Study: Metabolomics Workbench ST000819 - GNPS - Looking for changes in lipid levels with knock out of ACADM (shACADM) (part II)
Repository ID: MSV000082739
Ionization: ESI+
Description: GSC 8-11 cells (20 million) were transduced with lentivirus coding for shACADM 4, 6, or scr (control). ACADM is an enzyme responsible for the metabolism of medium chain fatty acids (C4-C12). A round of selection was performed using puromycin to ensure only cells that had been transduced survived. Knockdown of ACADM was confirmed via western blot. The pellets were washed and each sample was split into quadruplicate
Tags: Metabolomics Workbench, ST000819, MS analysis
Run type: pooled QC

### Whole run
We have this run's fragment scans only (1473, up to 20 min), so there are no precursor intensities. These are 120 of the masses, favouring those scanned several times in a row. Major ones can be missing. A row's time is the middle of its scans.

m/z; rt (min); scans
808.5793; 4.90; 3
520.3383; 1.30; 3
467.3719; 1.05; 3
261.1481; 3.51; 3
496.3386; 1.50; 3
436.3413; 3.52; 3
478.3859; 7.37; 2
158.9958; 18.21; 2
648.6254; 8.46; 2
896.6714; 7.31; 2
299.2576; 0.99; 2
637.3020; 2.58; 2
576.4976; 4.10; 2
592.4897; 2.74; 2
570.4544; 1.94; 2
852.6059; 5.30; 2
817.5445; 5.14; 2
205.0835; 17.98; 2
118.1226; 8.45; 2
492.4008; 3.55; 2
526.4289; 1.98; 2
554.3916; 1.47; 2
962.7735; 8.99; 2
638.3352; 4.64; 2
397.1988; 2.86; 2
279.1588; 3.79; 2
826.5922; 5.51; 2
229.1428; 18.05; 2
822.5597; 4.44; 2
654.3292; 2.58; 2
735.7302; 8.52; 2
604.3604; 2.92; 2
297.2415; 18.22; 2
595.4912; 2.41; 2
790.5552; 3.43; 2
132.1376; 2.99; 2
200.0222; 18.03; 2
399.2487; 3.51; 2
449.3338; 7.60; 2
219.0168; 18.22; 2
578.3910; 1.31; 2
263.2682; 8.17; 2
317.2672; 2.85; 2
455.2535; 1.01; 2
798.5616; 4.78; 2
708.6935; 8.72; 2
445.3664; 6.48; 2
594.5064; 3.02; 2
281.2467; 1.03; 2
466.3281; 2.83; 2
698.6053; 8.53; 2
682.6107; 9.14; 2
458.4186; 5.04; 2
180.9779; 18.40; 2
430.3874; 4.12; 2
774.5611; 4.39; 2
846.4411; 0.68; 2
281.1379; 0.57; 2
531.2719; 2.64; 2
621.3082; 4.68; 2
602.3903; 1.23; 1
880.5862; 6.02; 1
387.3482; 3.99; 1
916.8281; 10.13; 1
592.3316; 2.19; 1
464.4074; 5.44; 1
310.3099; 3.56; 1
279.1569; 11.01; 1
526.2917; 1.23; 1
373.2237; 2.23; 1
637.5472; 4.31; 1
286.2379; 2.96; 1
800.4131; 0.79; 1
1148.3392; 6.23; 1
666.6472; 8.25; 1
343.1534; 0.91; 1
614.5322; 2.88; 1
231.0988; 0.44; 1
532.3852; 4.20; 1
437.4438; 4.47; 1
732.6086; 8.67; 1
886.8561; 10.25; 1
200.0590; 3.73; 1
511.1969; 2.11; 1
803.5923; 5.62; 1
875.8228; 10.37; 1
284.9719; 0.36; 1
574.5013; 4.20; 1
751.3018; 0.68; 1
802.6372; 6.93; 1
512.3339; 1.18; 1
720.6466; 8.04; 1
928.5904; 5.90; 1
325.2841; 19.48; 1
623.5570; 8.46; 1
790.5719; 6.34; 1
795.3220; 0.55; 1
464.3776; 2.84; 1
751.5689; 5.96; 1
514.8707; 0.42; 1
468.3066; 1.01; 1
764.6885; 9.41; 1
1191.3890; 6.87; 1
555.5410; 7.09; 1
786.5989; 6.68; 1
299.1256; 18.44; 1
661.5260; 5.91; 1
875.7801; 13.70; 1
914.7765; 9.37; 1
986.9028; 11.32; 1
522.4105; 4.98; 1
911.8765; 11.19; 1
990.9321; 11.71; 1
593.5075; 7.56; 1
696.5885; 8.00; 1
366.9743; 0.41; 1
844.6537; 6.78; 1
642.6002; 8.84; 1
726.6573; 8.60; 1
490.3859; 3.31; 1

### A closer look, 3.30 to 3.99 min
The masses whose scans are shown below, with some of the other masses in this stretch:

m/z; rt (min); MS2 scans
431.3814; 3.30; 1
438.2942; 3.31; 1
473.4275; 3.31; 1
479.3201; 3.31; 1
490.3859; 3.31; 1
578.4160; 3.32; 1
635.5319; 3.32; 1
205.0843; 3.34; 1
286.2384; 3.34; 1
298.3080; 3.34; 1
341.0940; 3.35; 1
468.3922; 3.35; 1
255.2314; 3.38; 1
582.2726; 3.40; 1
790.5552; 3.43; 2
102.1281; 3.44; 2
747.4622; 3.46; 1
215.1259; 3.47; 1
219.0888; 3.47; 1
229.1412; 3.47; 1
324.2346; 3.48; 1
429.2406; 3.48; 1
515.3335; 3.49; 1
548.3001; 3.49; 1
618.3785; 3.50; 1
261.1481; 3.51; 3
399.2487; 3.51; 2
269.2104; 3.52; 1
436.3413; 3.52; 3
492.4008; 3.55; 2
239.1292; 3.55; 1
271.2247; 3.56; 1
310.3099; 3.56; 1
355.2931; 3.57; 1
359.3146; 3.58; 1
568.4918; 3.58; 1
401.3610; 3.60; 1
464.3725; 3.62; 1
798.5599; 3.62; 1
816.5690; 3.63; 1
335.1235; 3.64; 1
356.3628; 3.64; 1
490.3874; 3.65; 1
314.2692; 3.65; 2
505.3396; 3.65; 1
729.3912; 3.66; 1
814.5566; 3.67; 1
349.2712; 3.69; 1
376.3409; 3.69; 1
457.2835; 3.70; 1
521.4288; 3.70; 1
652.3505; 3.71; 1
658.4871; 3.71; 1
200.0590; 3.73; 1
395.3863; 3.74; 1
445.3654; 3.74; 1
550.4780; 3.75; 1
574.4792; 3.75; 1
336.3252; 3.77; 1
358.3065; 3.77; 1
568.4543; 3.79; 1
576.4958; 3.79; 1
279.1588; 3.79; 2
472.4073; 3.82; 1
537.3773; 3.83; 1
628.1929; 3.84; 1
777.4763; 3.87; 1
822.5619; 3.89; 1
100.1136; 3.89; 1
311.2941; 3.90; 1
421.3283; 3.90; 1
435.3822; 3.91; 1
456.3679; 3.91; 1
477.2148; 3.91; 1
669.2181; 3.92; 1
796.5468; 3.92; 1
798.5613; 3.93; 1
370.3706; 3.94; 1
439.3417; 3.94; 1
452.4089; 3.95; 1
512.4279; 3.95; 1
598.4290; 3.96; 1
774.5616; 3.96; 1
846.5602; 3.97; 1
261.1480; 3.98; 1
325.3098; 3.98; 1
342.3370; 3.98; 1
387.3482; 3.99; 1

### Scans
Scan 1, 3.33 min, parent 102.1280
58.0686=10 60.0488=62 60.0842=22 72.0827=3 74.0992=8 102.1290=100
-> Ion formula probably C6H16N+.

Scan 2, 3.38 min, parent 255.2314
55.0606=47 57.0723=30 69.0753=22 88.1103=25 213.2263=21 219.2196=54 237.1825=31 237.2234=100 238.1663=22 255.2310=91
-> Composition C16H31O2+; not identified further.

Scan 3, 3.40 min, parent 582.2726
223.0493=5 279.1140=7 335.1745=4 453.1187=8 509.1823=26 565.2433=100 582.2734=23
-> Ion formula probably C29H46NO7P2+.

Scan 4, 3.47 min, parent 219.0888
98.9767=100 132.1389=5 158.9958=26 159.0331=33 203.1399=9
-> Reads as metal adduct ion. Confidence 0.71.

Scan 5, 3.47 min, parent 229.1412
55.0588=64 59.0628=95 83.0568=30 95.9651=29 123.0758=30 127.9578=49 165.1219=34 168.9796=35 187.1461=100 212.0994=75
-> Ion formula probably C12H21O4+. A better scan would help confirm this.

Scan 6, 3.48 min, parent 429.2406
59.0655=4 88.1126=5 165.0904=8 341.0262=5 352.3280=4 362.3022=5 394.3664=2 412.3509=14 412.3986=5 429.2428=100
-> Low-mass fragments fit 88.1126 C5H14N+. Formula: undetermined. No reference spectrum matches.

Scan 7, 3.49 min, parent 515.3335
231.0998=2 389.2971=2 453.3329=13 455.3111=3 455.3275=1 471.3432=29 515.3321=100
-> Ion formula probably C29H48NaO6+. Confidence 0.63.
Peak formulas, by exact mass:
- 231.0998 = C12H16NaO3+
- 453.3329 = C28H46NaO3+ loss of CH2O3
- 455.3111 = C27H44NaO4+ loss of C2H4O2
- 471.3432 = C28H48NaO4+ loss of CO2
- 515.3321 = C29H48NaO6+ (precursor)

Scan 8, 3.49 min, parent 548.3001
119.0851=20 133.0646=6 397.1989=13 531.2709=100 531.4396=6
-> Ion C33H42NO6+, likely [M+NH4]+ of C33H38O6; structure open. Confidence 0.90.
Peak formulas, by exact mass:
- 119.0851 = C9H11+
- 133.0646 = C9H9O+
- 397.1989 = C24H29O5+ loss of C9H13NO
- 531.2709 = C33H39O6+ loss of NH3

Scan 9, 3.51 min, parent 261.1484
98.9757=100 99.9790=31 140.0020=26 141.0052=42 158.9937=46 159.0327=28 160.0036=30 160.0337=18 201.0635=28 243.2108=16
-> Formula: undetermined. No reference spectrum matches.

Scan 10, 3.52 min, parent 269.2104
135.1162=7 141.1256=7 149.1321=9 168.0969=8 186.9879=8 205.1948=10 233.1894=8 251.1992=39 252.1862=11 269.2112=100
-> Composition C16H29O3+; not identified further.

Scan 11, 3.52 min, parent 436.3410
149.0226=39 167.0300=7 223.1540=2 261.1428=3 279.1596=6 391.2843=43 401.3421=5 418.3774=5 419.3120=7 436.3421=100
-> Ion formula probably C26H46NO4+. A better scan would help confirm this. Confidence 0.89.
Possible structures for C26H42O4 [M+NH4]+ (probability):
- 2-octadecoxycarbonylbenzoic acid, CCCCCCCCCCCCCCCCCCOC(=O)c1ccccc1C(=O)O: 0.13
- Dinonyl phthalate, CCCCCCCCCOC(=O)c1ccccc1C(=O)OCCCCCCCCC: 0.09
- Octyl decyl phthalate, CCCCCCCCCCOC(=O)c1ccccc1C(=O)OCCCCCCCC: 0.07
- 1-O-heptyl 2-O-undecyl benzene-1,2-dicarboxylate, CCCCCCCCCCCOC(=O)c1ccccc1C(=O)OCCCCCCC: 0.03
- not listed: 0.68
Peak formulas, by exact mass:
- 149.0226 = C8H5O3+
- 279.1596 = C16H23O4+ loss of C10H23N
- 391.2843 = C24H39O4+ loss of C2H7N
- 436.3421 = C26H46NO4+ (precursor)

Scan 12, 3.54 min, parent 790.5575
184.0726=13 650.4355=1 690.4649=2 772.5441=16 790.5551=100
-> Ion formula probably C42H81NO10P+. Confidence 0.90.
Peak formulas, by exact mass:
- 184.0726 = C5H15NO4P+
- 650.4355 = C33H65NO9P+ loss of C9H16O
- 772.5441 = C42H79NO9P+ loss of H2O
- 790.5551 = C42H81NO10P+ (precursor)

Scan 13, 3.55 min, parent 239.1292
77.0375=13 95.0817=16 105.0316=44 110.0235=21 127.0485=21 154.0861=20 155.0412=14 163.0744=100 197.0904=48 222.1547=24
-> Formula: undetermined. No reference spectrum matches.

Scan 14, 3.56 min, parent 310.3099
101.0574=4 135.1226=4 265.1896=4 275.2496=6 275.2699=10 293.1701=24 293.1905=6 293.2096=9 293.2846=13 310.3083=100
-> Composition C20H40NO+; not identified further. A better scan would help confirm this.

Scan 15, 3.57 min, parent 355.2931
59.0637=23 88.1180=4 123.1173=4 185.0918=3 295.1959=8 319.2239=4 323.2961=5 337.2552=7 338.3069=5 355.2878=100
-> Low-mass fragments fit 123.1173 C9H15+. Formula: undetermined. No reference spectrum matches.

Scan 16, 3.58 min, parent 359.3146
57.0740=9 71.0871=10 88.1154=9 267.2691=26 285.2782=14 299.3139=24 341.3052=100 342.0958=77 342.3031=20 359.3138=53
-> Tentatively the lipid MG 18:0 (C21H42O4, [M+H]+). Confidence 0.65.
Peak formulas, by exact mass:
- 267.2691 = C18H35O+ loss of C3H8O3
- 285.2782 = C18H37O2+ loss of C3H6O2
- 341.3052 = C21H41O3+ loss of H2O
- 359.3138 = C21H43O4+ (precursor)

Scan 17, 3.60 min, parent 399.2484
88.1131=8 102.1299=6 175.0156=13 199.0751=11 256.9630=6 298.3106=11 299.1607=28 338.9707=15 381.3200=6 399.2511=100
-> Tentatively Tri(butoxyethyl)phosphate, CCCCOCCOP(=O)(OCCOCCCC)OCCOCCCC or a related isomer (C18H39O7P, [M+H]+).

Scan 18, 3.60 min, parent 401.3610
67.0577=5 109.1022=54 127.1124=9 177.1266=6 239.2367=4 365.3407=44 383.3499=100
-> Ion C24H49O4+, likely [M+H]+ of C24H48O4; structure open. Confidence 0.99.
Peak formulas, by exact mass:
- 109.1022 = C8H13+
- 127.1124 = C8H15O+
- 177.1266 = C12H17O+
- 239.2367 = C16H31O+ loss of C8H18O3
- 365.3407 = C24H45O2+ loss of 2 H2O
- 383.3499 = C24H47O3+ loss of H2O

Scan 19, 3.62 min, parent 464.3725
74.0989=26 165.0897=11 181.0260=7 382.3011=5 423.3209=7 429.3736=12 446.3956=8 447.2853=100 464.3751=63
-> Reads as siloxane background ion. A better scan would help confirm this. Confidence 0.93.

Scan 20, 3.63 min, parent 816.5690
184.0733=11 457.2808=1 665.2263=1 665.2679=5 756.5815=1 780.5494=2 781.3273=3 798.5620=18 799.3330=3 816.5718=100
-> Mass differences fit H2O to 798.5620, 2 H2O to 780.5494. Formula: undetermined. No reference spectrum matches.

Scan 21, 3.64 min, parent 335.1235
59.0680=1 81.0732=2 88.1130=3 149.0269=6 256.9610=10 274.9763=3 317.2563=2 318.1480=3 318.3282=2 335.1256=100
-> Ion formula probably C19H20NaO4+. Another ion of the same compound would help confirm this.

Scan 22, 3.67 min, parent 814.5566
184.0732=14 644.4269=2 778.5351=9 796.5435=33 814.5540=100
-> Ion formula probably C44H81NO10P+. Confidence 0.50.
Peak formulas, by exact mass:
- 184.0732 = C5H15NO4P+
- 644.4269 = C34H63NO8P+ loss of C10H18O2
- 778.5351 = C44H77NO8P+ loss of 2 H2O
- 796.5435 = C44H79NO9P+ loss of H2O
- 814.5540 = C44H81NO10P+ (precursor)

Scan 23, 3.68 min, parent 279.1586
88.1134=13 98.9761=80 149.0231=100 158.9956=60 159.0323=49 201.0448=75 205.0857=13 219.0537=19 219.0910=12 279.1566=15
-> Ion formula probably C16H23O4+. May be an in-source fragment.

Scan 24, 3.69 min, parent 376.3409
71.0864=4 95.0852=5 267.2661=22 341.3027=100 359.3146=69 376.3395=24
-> Ion C21H46NO4+, likely [M+NH4]+ of C21H42O4; structure open. Confidence 1.00.
Peak formulas, by exact mass:
- 71.0864 = C5H11+
- 95.0852 = C7H11+
- 341.3027 = C21H41O3+ loss of H2O + NH3
- 359.3146 = C21H43O4+ loss of NH3
- 376.3395 = C21H46NO4+ (precursor)

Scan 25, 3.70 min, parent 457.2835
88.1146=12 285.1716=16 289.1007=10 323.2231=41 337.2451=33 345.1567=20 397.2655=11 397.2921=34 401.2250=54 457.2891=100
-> Mass differences fit C4H8 to 401.2250, C2H4O2 to 397.2655. Formula: undetermined. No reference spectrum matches.

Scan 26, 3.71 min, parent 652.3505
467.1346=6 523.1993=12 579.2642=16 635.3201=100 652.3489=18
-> Ion formula probably C34H56NO7P2+.

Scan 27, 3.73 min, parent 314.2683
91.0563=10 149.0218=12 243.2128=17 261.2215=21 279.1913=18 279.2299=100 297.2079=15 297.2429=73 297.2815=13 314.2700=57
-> Mass differences fit NH3 to 297.2429. Formula: undetermined. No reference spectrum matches.

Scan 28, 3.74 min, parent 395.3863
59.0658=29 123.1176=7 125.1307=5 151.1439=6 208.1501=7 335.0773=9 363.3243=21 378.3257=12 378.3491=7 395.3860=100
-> Ion formula probably C26H51O2+. A better scan would help confirm this.

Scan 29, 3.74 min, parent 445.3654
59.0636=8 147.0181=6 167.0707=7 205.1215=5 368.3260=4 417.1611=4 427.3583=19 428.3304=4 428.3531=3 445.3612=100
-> Mass differences fit H2O to 427.3583. Formula: undetermined. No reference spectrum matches.

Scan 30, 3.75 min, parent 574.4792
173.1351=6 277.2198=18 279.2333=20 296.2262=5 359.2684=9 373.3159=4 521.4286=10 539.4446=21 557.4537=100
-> Mass differences fit NH3 to 557.4537, H2O + NH3 to 539.4446. Formula: undetermined. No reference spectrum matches.

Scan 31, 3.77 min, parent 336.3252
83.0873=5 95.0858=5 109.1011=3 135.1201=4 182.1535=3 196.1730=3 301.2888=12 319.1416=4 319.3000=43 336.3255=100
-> Composition C22H42NO+; not identified further. A better scan would help confirm this. Confidence 0.98.
Peak formulas, by exact mass:
- 95.0858 = C7H11+
- 109.1011 = C8H13+
- 182.1535 = C11H20NO+ loss of C11H22
- 301.2888 = C22H37+ loss of H2O + NH3
- 319.3000 = C22H39O+ loss of NH3
- 336.3255 = C22H42NO+ (precursor)

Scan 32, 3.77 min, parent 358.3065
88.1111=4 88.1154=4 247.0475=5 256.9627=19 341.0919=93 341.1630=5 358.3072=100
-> Ion formula probably C22H41NNaO+. Another ion of the same compound would help confirm this. Some main peaks are unassigned, so the spectrum may be mixed.

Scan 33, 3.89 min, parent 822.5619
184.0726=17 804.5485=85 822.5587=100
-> Probably PC 38:6;O, C46H80NO9P, as [M+H]+. Confidence 0.80.
Peak formulas, by exact mass:
- 184.0726 = C5H15NO4P+
- 804.5485 = C46H79NO8P+ loss of H2O
- 822.5587 = C46H81NO9P+ (precursor)

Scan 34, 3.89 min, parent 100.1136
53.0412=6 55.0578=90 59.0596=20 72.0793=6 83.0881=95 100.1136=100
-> Mass differences fit NH3 to 83.0881. Formula: undetermined. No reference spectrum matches.

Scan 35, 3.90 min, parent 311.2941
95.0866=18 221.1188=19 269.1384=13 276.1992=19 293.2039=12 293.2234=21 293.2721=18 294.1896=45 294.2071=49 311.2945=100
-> Ion formula probably C20H39O2+.

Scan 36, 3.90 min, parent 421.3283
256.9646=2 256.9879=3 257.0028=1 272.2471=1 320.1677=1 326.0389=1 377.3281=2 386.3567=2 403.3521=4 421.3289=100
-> Formula: undetermined. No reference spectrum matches.

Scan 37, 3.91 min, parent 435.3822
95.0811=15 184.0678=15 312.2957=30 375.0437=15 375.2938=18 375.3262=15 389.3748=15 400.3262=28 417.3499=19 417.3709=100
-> Ion formula probably C28H51O3+. A better scan would help confirm this.

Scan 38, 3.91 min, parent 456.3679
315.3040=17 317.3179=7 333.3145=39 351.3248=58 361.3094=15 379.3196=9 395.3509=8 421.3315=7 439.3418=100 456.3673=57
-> Ion C26H50NO5+, likely [M+NH4]+ of C26H46O5; structure open. Confidence 0.99.
Possible structures for C26H46O5 [M+NH4]+ (probability):
- CCCCCCCCCCCCCCCCCC=C1CC(CO)(COC(C)=O)OC1=O: 0.46
- not listed: 0.54
Peak formulas, by exact mass:
- 315.3040 = C23H39+
- 333.3145 = C23H41O+ loss of C3H9NO4
- 351.3248 = C23H43O2+ loss of C3H7NO3
- 361.3094 = C24H41O2+
- 379.3196 = C24H43O3+ loss of C2H7NO2
- 395.3509 = C25H47O3+ loss of CH3NO2
- 421.3315 = C26H45O4+ loss of H2O + NH3
- 439.3418 = C26H47O5+ loss of NH3
- 456.3673 = C26H50NO5+ (precursor)

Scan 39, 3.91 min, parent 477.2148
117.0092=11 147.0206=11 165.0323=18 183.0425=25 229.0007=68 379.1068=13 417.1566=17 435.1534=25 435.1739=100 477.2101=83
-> Formula: undetermined. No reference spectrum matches.

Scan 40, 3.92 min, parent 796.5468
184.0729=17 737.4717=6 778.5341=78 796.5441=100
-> Tentatively the lipid PC 34:2;O (C42H80NO9P, [M+Na]+). Another ion of the same compound would help confirm this. Confidence 0.66.
Peak formulas, by exact mass:
- 737.4717 = C39H71NaO9P+ loss of C3H9N
- 778.5341 = C42H78NNaO8P+ loss of H2O
- 796.5441 = C42H80NNaO9P+ (precursor)

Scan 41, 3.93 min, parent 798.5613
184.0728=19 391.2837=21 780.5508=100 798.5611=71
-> Ion C44H81NO9P+, likely [M+H]+ of C44H80NO9P; structure open. Confidence 0.91. Class: Glycerophospholipids.
Peak formulas, by exact mass:
- 184.0728 = C5H15NO4P+
- 391.2837 = C24H39O4+
- 780.5508 = C44H79NO8P+ loss of H2O
- 798.5611 = C44H81NO9P+ (precursor)

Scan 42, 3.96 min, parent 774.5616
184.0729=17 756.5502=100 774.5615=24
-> Comes out with scan 40, and the two masses fit one molecule, C42H80NO9P, as [M+Na]+ there and [M+H]+ here. Probably PC 34:2;O, C42H80NO9P, as [M+H]+. Confidence 0.80.
Peak formulas, by exact mass:
- 184.0729 = C5H15NO4P+
- 756.5502 = C42H79NO8P+ loss of H2O
- 774.5615 = C42H81NO9P+ (precursor)

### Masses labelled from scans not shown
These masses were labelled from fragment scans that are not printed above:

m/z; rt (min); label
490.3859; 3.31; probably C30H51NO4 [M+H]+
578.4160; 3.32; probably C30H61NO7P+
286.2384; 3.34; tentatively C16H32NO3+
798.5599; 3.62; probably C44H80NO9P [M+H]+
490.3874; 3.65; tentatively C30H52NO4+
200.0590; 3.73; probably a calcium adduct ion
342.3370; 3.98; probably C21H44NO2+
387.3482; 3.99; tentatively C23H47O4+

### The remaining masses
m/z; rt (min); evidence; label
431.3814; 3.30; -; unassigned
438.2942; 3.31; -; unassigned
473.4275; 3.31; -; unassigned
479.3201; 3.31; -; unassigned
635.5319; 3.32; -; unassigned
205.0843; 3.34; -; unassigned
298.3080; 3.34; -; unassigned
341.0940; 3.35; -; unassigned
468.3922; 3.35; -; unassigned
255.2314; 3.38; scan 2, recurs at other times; probably C16H31O2+ (perhaps background, or a peak's tail)
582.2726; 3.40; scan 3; tentatively C29H46NO7P2+
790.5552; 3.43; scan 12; tentatively C42H81NO10P+
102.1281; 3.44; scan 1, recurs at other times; tentatively C6H16N+ (perhaps background, or a peak's tail)
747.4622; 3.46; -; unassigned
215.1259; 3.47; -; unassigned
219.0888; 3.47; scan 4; probably a metal adduct ion
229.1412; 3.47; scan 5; tentatively C12H21O4+
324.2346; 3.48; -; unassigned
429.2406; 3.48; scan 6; unassigned
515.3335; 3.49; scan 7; tentatively C29H48NaO6+
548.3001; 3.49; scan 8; probably C33H38O6 [M+NH4]+
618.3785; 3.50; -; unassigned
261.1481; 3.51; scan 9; unassigned
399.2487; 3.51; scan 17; tentatively Tri(butoxyethyl)phosphate or an isomer, C18H39O7P [M+H]+, usually a lab contaminant
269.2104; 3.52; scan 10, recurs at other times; probably C16H29O3+ (perhaps background, or a peak's tail)
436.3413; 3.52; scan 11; tentatively C26H46NO4+
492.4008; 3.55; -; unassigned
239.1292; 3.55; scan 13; unassigned
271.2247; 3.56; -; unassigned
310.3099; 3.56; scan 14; probably C20H40NO+
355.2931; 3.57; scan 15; unassigned
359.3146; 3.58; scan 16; tentatively MG 18:0, C21H42O4 [M+H]+
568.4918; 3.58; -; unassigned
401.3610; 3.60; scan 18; probably C24H48O4 [M+H]+
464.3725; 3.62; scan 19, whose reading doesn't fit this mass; unassigned
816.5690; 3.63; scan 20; unassigned
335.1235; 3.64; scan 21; tentatively C19H20NaO4+
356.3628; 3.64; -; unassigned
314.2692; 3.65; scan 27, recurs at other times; unassigned (perhaps background, or a peak's tail)
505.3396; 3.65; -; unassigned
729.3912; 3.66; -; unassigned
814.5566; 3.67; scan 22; tentatively C44H81NO10P+
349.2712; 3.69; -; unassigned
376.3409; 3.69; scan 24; probably C21H42O4 [M+NH4]+
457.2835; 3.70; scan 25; unassigned
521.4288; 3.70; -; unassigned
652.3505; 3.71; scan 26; tentatively C34H56NO7P2+
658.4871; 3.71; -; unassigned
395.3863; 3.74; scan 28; tentatively C26H51O2+
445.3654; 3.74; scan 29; unassigned
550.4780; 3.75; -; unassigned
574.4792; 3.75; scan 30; unassigned
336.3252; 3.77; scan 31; probably C22H42NO+
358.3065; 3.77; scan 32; tentatively C22H41NNaO+ (the spectrum may be mixed)
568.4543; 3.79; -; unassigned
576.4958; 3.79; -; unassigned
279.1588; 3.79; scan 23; tentatively C16H23O4+
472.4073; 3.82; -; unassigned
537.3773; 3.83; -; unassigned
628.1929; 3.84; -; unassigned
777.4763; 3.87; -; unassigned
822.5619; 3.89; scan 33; likely PC 38:6;O, C46H80NO9P [M+H]+
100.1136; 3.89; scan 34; unassigned
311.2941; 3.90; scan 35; tentatively C20H39O2+
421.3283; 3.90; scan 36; unassigned
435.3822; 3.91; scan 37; tentatively C28H51O3+
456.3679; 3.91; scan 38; probably C26H46O5 [M+NH4]+
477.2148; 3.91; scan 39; unassigned
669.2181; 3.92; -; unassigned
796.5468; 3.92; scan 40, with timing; probably [M+Na]+ of the molecule that gives 774.5616 (likely PC 34:2;O)
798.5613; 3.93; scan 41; probably C44H80NO9P [M+H]+
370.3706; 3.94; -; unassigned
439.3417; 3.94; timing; probably [M+H]+ of the molecule that gives 456.3679 (C26H46O5)
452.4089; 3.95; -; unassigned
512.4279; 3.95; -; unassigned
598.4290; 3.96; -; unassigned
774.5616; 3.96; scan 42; likely PC 34:2;O, C42H80NO9P [M+H]+
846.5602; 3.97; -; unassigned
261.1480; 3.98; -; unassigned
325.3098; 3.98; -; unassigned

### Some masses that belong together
- At 3.91 min, 2 masses probably come from one molecule, C26H46O5: 456.3679 [M+NH4]+ and 439.3417 [M+H]+.
- At 3.96 min, 2 masses probably come from one molecule, likely PC 34:2;O (C42H80NO9P): 774.5616 [M+H]+ and 796.5468 [M+Na]+.